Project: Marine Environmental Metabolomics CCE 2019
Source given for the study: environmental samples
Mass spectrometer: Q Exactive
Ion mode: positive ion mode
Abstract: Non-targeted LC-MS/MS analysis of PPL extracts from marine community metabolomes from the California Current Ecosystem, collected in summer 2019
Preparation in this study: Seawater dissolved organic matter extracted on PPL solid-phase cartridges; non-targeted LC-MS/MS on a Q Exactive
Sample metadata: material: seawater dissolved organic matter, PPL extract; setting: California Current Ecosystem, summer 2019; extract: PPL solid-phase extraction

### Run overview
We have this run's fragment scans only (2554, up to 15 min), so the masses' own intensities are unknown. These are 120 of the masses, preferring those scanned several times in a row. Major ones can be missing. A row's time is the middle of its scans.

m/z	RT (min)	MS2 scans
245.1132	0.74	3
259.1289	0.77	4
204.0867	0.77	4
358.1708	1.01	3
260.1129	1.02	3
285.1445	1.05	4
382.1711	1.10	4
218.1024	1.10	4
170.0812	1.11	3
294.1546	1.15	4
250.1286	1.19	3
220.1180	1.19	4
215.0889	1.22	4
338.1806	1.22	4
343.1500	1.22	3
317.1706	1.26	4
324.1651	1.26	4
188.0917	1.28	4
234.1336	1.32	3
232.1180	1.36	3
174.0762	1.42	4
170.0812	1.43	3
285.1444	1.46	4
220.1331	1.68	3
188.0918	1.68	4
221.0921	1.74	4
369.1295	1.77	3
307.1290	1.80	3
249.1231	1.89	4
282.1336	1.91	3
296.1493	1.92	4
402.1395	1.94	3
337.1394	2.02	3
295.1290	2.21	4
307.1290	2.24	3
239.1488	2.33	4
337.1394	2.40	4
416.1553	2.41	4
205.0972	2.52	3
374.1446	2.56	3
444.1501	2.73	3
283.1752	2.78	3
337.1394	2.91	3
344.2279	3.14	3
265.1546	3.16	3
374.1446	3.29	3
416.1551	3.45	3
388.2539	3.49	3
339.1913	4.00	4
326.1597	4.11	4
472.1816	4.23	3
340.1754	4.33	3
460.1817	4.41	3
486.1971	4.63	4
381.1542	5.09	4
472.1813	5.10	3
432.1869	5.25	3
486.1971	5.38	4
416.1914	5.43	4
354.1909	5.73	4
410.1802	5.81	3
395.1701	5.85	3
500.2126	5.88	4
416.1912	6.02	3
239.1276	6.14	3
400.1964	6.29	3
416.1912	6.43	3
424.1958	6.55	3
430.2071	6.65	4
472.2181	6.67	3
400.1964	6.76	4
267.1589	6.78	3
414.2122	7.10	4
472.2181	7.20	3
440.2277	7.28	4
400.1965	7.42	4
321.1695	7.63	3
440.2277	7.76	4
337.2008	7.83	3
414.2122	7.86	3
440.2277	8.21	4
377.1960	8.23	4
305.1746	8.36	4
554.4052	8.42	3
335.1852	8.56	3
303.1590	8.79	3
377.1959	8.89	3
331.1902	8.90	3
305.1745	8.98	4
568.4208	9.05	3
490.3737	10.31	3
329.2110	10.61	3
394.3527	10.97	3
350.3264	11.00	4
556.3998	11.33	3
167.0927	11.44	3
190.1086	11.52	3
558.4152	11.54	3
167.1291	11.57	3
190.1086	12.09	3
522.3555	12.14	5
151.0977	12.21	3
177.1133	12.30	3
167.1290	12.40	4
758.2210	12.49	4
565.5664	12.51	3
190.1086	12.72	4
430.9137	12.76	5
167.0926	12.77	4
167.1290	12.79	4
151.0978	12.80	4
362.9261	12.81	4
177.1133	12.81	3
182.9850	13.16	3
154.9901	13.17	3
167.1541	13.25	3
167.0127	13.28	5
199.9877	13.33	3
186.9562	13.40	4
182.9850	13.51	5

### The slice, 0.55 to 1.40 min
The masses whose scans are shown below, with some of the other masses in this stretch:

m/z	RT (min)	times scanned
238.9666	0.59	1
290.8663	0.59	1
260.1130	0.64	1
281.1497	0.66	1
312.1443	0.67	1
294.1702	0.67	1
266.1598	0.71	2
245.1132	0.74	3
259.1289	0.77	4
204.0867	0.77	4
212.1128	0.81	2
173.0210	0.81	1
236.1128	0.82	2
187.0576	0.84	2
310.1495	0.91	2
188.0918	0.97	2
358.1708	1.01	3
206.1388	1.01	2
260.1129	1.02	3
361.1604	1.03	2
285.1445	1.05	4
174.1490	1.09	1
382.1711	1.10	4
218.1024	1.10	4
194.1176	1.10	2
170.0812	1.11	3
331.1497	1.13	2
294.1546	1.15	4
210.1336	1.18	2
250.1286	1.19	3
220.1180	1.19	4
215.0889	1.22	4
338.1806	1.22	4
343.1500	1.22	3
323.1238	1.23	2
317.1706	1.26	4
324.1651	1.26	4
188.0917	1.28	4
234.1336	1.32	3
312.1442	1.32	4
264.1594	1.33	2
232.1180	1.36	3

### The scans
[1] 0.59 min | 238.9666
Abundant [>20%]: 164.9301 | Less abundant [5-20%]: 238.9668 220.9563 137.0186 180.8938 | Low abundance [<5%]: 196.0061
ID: Likely inorganic or metal-containing ion. Estimated probability 0.80.

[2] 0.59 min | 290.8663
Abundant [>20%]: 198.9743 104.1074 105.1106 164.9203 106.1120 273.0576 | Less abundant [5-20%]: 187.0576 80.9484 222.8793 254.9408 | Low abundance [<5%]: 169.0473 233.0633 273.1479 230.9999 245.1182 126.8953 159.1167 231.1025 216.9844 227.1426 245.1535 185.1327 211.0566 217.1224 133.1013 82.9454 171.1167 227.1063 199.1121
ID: Likely inorganic or metal-containing ion. A better scan would help confirm this. Estimated probability 0.78.

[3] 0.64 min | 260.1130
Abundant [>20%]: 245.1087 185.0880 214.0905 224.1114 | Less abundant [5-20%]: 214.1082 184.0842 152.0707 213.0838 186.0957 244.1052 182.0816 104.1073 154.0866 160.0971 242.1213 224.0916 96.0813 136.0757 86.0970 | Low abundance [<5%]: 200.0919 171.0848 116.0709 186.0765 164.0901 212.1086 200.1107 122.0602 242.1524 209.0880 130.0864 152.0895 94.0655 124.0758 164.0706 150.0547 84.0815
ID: Ion formula probably C11H18NO6+. A better scan would help confirm this.

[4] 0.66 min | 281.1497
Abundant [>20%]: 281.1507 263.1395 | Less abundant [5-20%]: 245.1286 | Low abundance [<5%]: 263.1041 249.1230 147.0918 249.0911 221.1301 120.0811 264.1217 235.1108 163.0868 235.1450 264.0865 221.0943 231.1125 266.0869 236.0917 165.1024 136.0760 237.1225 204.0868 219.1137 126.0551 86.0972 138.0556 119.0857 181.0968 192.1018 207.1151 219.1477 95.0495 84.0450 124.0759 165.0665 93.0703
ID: Ion formula C14H21N2O4+; adduct and structure open. Estimated probability 0.99.
Annotated peaks: 84.0450: C4H6NO+ | 86.0972: C5H12N+ | 93.0703: C7H9+ | 95.0495: C6H7O+ | 119.0857: C9H11+ | 120.0811: C8H10N+ | 124.0759: C7H10NO+ | 126.0551: C6H8NO2+ | 136.0760: C8H10NO+ | 138.0556: C7H8NO2+ | 147.0918: C9H11N2+ | 163.0868: C9H11N2O+ | 165.0665: C8H9N2O2+ | 165.1024: C9H13N2O+ | 181.0968: C9H13N2O2+ | 192.1018: C11H14NO2+ | 219.1137: C12H15N2O2+ | 221.1301: C12H17N2O2+ | 235.1450: C13H19N2O2+ | 236.0917: C12H14NO4+ | 245.1286: C14H17N2O2+ | 263.1395: C14H19N2O3+ | 281.1507: precursor

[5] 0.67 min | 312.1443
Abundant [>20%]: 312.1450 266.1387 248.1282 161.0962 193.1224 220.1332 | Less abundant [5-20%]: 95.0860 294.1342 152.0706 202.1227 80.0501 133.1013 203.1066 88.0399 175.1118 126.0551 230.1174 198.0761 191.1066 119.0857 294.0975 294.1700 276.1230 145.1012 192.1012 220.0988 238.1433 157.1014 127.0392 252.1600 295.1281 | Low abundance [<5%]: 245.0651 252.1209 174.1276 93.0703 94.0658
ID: C15H22NO6+; most likely C15H21NO6 as [M+H]+. No structure assigned. Estimated probability 0.97.
Structure candidates for C15H21NO6 [M+H]+, most likely first: Domoic acid, CC(=CC=CC(C)C(=O)O)C1CNC(C(=O)O)C1CC(=O)O: 0.28 | other: 0.72
Annotated peaks: 80.0501: C5H6N+ | 88.0399: C3H6NO2+ | 93.0703: C7H9+ | 94.0658: C6H8N+ | 95.0860: C7H11+ | 119.0857: C9H11+ | 126.0551: C6H8NO2+ | 127.0392: C6H7O3+ | 152.0706: C8H10NO2+ | 157.1014: C12H13+ | 161.0962: C11H13O+ | 174.1276: C12H16N+ | 175.1118: C12H15O+ | 191.1066: C12H15O2+ | 193.1224: C12H17O2+ | 198.0761: C9H12NO4+ | 202.1227: C13H16NO+ | 203.1066: C13H15O2+ | 220.1332: C13H18NO2+ | 230.1174: C14H16NO2+ | 248.1282: C14H18NO3+ | 266.1387: C14H20NO4+ | 276.1230: C15H18NO4+ | 294.1342: C15H20NO5+ | 312.1450: precursor

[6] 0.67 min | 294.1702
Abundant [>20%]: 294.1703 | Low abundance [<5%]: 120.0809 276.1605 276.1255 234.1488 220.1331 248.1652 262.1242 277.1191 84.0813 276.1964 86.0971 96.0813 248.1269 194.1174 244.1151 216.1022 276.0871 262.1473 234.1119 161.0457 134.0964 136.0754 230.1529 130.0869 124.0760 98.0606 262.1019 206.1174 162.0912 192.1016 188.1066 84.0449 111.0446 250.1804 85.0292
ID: Ion formula C16H24NO4+; adduct and structure open. Estimated probability 1.00.
Annotated peaks: 84.0449: C4H6NO+ | 84.0813: C5H10N+ | 85.0292: C4H5O2+ | 86.0971: C5H12N+ | 96.0813: C6H10N+ | 98.0606: C5H8NO+ | 111.0446: C6H7O2+ | 120.0809: C8H10N+ | 124.0760: C7H10NO+ | 130.0869: C6H12NO2+ | 134.0964: C9H12N+ | 136.0754: C8H10NO+ | 162.0912: C10H12NO+ | 192.1016: C11H14NO2+ | 194.1174: C11H16NO2+ | 206.1174: C12H16NO2+ | 216.1022: C13H14NO2+ | 220.1331: C13H18NO2+ | 234.1488: C14H20NO2+ | 248.1652: C15H22NO2+ | 250.1804: C15H24NO2+ | 276.1605: C16H22NO3+ | 294.1703: precursor

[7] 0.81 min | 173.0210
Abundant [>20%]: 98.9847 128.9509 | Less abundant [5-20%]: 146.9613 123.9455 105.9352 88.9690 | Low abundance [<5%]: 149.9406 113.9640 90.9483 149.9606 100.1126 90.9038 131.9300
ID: Ion formula probably C3H10O6P+. The call may need more than this one scan. Estimated probability 0.83.
Structure candidates for C3H9O6P [M+H]+, most likely first: Glycerol 3-phosphate, O=P(O)(O)OCC(O)CO: 0.26 | Glycerol 2-phosphate, O=P(O)(O)OC(CO)CO: 0.12 | 1,2-dihydroxypropyl dihydrogen phosphate, CC(O)C(O)OP(=O)(O)O: 0.03 | 1,1-dihydroxypropan-2-yl dihydrogen phosphate, CC(OP(=O)(O)O)C(O)O: 0.03 | other: 0.56
Annotated peaks: 98.9847: H4O4P+

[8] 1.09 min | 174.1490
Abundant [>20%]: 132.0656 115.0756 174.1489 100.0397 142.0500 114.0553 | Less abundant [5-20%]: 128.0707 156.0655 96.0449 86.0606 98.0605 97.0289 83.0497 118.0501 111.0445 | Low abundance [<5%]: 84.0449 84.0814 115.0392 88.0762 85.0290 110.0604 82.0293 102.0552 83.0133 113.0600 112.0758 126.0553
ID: C9H20NO2+; most likely C9H20NO2 as [M]+. No structure assigned. Much of the strong signal is not assigned to this ion.

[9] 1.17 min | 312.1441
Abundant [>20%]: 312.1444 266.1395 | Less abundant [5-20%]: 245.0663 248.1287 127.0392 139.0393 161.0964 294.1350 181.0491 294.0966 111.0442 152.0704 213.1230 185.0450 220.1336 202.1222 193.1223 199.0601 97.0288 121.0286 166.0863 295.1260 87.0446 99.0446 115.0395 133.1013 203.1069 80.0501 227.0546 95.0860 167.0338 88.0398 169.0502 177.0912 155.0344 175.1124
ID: C15H22NO6+; most likely C15H21NO6 as [M+H]+. No structure assigned. Estimated probability 0.88.
Annotated peaks: 80.0501: C5H6N+ | 87.0446: C4H7O2+ | 88.0398: C3H6NO2+ | 95.0860: C7H11+ | 97.0288: C5H5O2+ | 99.0446: C5H7O2+ | 111.0442: C6H7O2+ | 115.0395: C5H7O3+ | 121.0286: C7H5O2+ | 127.0392: C6H7O3+ | 139.0393: C7H7O3+ | 152.0704: C8H10NO2+ | 155.0344: C7H7O4+ | 161.0964: C11H13O+ | 166.0863: C9H12NO2+ | 167.0338: C8H7O4+ | 169.0502: C8H9O4+ | 175.1124: C12H15O+ | 177.0912: C11H13O2+ | 185.0450: C8H9O5+ | 193.1223: C12H17O2+ | 199.0601: C9H11O5+ | 203.1069: C13H15O2+ | 220.1336: C13H18NO2+ | 248.1287: C14H18NO3+ | 266.1395: C14H20NO4+ | 294.1350: C15H20NO5+ | 312.1444: precursor

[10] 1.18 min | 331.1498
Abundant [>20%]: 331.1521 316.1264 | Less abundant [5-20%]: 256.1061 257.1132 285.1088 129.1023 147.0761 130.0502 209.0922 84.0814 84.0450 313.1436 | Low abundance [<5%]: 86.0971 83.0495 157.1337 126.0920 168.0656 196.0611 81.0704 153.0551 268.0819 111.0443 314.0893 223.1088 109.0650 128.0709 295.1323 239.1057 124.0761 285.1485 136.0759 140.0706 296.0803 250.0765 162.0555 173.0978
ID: Ion formula probably C14H23N2O7+. A better scan would help confirm this. Estimated probability 0.82.
Annotated peaks: 81.0704: C6H9+ | 83.0495: C5H7O+ | 84.0450: C4H6NO+ | 84.0814: C5H10N+ | 86.0971: C5H12N+ | 109.0650: C7H9O+ | 111.0443: C6H7O2+ | 124.0761: C7H10NO+ | 126.0920: C7H12NO+ | 128.0709: C6H10NO2+ | 129.1023: C6H13N2O+ | 130.0502: C5H8NO3+ | 136.0759: C8H10NO+ | 140.0706: C7H10NO2+ | 147.0761: C5H11N2O3+ | 153.0551: C8H9O3+ | 157.1337: C8H17N2O+ | 162.0555: C9H8NO2+ | 168.0656: C8H10NO3+ | 196.0611: C9H10NO4+ | 209.0922: C10H13N2O3+ | 223.1088: C11H15N2O3+ | 256.1061: C11H16N2O5+• | 257.1132: C11H17N2O5+ | 268.0819: C12H14NO6+ | 285.1088: C12H17N2O6+ | 331.1521: precursor

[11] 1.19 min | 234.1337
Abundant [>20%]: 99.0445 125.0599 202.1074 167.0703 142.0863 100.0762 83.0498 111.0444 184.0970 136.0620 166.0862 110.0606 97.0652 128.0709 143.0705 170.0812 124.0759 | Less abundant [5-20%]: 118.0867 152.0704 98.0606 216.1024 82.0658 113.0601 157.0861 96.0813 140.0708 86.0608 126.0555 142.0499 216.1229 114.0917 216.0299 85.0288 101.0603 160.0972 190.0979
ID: [M+H]+ of C10H19NO5; a weak lead is N-(4-hydroxy-2,5-dimethoxy-6-methyloxan-3-yl)acetamide, COC1OC(C)C(OC)C(O)C1NC(C)=O or something close to it. Estimated probability 0.50. Class: Organooxygen compounds.
Annotated peaks: 82.0658: C5H8N+ | 83.0498: C5H7O+ | 85.0288: C4H5O2+ | 86.0608: C4H8NO+ | 96.0813: C6H10N+ | 97.0652: C6H9O+ | 98.0606: C5H8NO+ | 99.0445: C5H7O2+ | 100.0762: C5H10NO+ | 101.0603: C5H9O2+ | 110.0606: C6H8NO+ | 111.0444: C6H7O2+ | 113.0601: C6H9O2+ | 114.0917: C6H12NO+ | 118.0867: C5H12NO2+ | 124.0759: C7H10NO+ | 125.0599: C7H9O2+ | 126.0555: C6H8NO2+ | 128.0709: C6H10NO2+ | 140.0708: C7H10NO2+ | 142.0863: C7H12NO2+ | 143.0705: C7H11O3+ | 152.0704: C8H10NO2+ | 157.0861: C8H13O3+ | 160.0972: C7H14NO3+ | 166.0862: C9H12NO2+ | 167.0703: C9H11O3+ | 170.0812: C8H12NO3+ | 184.0970: C9H14NO3+ | 202.1074: C9H16NO4+ | 216.1229: C10H18NO4+

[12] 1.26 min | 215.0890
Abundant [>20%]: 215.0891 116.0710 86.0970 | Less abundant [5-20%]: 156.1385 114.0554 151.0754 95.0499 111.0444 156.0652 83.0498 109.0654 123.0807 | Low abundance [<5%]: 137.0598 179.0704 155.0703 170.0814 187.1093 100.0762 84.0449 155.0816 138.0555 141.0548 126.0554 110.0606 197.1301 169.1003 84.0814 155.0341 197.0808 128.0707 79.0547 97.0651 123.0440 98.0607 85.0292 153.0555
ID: Fragments with one fitting formula: 170.0814 C8H12NO3+, 155.0816 C7H11N2O2+, 155.0341 C7H7O4+, 141.0548 C7H9O3+, 138.0555 C7H8NO2+, 110.0606 C6H8NO+, 98.0607 C5H8NO+, 84.0814 C5H10N+, 84.0449 C4H6NO+, 79.0547 C6H7+.

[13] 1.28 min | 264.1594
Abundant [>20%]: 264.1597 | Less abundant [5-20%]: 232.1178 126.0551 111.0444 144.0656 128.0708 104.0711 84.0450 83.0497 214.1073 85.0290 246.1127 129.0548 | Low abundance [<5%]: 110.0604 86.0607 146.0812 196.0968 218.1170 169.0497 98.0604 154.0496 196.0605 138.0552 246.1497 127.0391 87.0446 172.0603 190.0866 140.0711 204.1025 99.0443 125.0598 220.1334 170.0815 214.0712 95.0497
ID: Ion formula C15H22NO3+; adduct and structure open. Estimated probability 0.97.
Annotated peaks: 83.0497: C5H7O+ | 84.0450: C4H6NO+ | 85.0290: C4H5O2+ | 86.0607: C4H8NO+ | 87.0446: C4H7O2+ | 95.0497: C6H7O+ | 98.0604: C5H8NO+ | 99.0443: C5H7O2+ | 104.0711: C4H10NO2+ | 110.0604: C6H8NO+ | 111.0444: C6H7O2+ | 125.0598: C7H9O2+ | 126.0551: C6H8NO2+ | 127.0391: C6H7O3+ | 128.0708: C6H10NO2+ | 129.0548: C6H9O3+ | 138.0552: C7H8NO2+ | 140.0711: C7H10NO2+ | 144.0656: C6H10NO3+ | 146.0812: C6H12NO3+ | 154.0496: C7H8NO3+ | 170.0815: C8H12NO3+ | 190.0866: C11H12NO2+ | 196.0968: C10H14NO3+ | 204.1025: C12H14NO2+ | 220.1334: C13H18NO2+ | 246.1497: C15H20NO2+ | 264.1597: precursor

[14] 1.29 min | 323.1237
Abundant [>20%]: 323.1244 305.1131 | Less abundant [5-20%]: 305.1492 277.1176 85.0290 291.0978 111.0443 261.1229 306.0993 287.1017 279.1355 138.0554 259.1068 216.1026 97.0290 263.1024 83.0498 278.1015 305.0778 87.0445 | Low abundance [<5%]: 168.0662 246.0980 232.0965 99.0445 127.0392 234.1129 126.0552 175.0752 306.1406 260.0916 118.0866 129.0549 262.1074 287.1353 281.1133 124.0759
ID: Ion formula probably C15H19N2O6+. A better scan would help confirm this. Estimated probability 0.90.
Annotated peaks: 83.0498: C5H7O+ | 85.0290: C4H5O2+ | 87.0445: C4H7O2+ | 97.0290: C5H5O2+ | 99.0445: C5H7O2+ | 111.0443: C6H7O2+ | 118.0866: C5H12NO2+ | 124.0759: C7H10NO+ | 126.0552: C6H8NO2+ | 127.0392: C6H7O3+ | 129.0549: C6H9O3+ | 138.0554: C7H8NO2+ | 168.0662: C8H10NO3+ | 175.0752: C11H11O2+ | 216.1026: C13H14NO2+ | 234.1129: C13H16NO3+ | 246.0980: C10H16NO6+ | 259.1068: C11H17NO6+• | 260.0916: C14H14NO4+ | 262.1074: C14H16NO4+ | 279.1355: C14H19N2O4+ | 281.1133: C13H17N2O5+ | 291.0978: C14H15N2O5+ | 323.1244: precursor

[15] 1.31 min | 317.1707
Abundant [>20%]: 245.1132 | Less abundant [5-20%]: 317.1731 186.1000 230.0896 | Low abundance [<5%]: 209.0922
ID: C14H25N2O6+; most likely C14H24N2O6 as [M+H]+. No structure assigned. Estimated probability 0.73. Class: Carboxylic acids and derivatives.
Annotated peaks: 245.1132: C10H17N2O5+ | 317.1731: precursor

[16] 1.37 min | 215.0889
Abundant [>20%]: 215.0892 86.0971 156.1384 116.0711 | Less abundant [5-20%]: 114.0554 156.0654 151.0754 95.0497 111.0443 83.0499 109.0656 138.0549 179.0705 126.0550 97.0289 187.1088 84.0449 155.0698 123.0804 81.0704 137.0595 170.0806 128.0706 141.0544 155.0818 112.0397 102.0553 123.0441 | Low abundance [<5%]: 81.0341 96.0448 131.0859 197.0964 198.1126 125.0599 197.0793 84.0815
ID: Mass differences fit H2O to 197.0793. Fragments with one fitting formula: 155.0818 C7H11N2O2+, 131.0859 C10H11+, 96.0448 C5H6NO+, 84.0449 C4H6NO+. Often a marker: 84.0449 (glutamate or glutamine fragment); isomers are possible.

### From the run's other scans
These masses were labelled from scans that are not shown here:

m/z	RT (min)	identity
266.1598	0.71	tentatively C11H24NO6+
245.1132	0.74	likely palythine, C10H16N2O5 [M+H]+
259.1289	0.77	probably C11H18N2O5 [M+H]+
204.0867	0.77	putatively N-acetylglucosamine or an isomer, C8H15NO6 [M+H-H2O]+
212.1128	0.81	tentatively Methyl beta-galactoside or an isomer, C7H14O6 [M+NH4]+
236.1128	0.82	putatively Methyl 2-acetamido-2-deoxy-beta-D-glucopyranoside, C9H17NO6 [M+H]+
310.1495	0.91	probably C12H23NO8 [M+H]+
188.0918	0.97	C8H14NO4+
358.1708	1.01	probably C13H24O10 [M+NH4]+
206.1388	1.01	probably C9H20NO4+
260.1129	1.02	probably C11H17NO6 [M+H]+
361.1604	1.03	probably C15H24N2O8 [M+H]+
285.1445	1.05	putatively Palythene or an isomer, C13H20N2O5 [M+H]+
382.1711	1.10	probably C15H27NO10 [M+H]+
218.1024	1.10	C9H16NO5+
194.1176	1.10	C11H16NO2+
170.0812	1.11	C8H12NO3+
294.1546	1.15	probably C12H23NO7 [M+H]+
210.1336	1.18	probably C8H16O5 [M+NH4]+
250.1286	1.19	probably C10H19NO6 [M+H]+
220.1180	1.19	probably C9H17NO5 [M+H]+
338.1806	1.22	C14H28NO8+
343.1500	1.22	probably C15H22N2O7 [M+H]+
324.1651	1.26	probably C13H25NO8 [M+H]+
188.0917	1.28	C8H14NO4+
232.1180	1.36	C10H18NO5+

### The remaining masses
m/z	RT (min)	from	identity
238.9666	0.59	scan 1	probably an inorganic or metal-containing ion
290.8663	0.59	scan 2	probably an inorganic or metal-containing ion
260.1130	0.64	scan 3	tentatively C11H18NO6+
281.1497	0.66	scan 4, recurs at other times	C14H21N2O4+ (perhaps background, or a peak's tail)
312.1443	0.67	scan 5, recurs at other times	probably C15H21NO6 [M+H]+ (perhaps background, or a peak's tail)
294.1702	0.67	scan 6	C16H24NO4+
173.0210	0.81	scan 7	tentatively C3H10O6P+
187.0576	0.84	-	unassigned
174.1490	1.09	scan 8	probably C9H20NO2 [M]+ (the spectrum may be mixed)
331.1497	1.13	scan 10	tentatively C14H23N2O7+
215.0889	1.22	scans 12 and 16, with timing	probably [M+Na]+ of the molecule that gives 210.1336 (C8H16O5)
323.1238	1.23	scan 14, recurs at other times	tentatively C15H19N2O6+ (perhaps background, or a peak's tail)
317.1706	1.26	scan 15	probably C14H24N2O6 [M+H]+
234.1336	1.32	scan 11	tentatively N-(4-hydroxy-2,5-dimethoxy-6-methyloxan-3-yl)acetamide or an isomer, C10H19NO5 [M+H]+
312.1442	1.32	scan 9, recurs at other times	probably C15H21NO6 [M+H]+ (perhaps background, or a peak's tail)
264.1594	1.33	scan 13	C15H22NO3+

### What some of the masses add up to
- At 1.18 min, 2 masses probably come from one molecule, C8H16O5: 210.1336 [M+NH4]+ and 215.0889 [M+Na]+.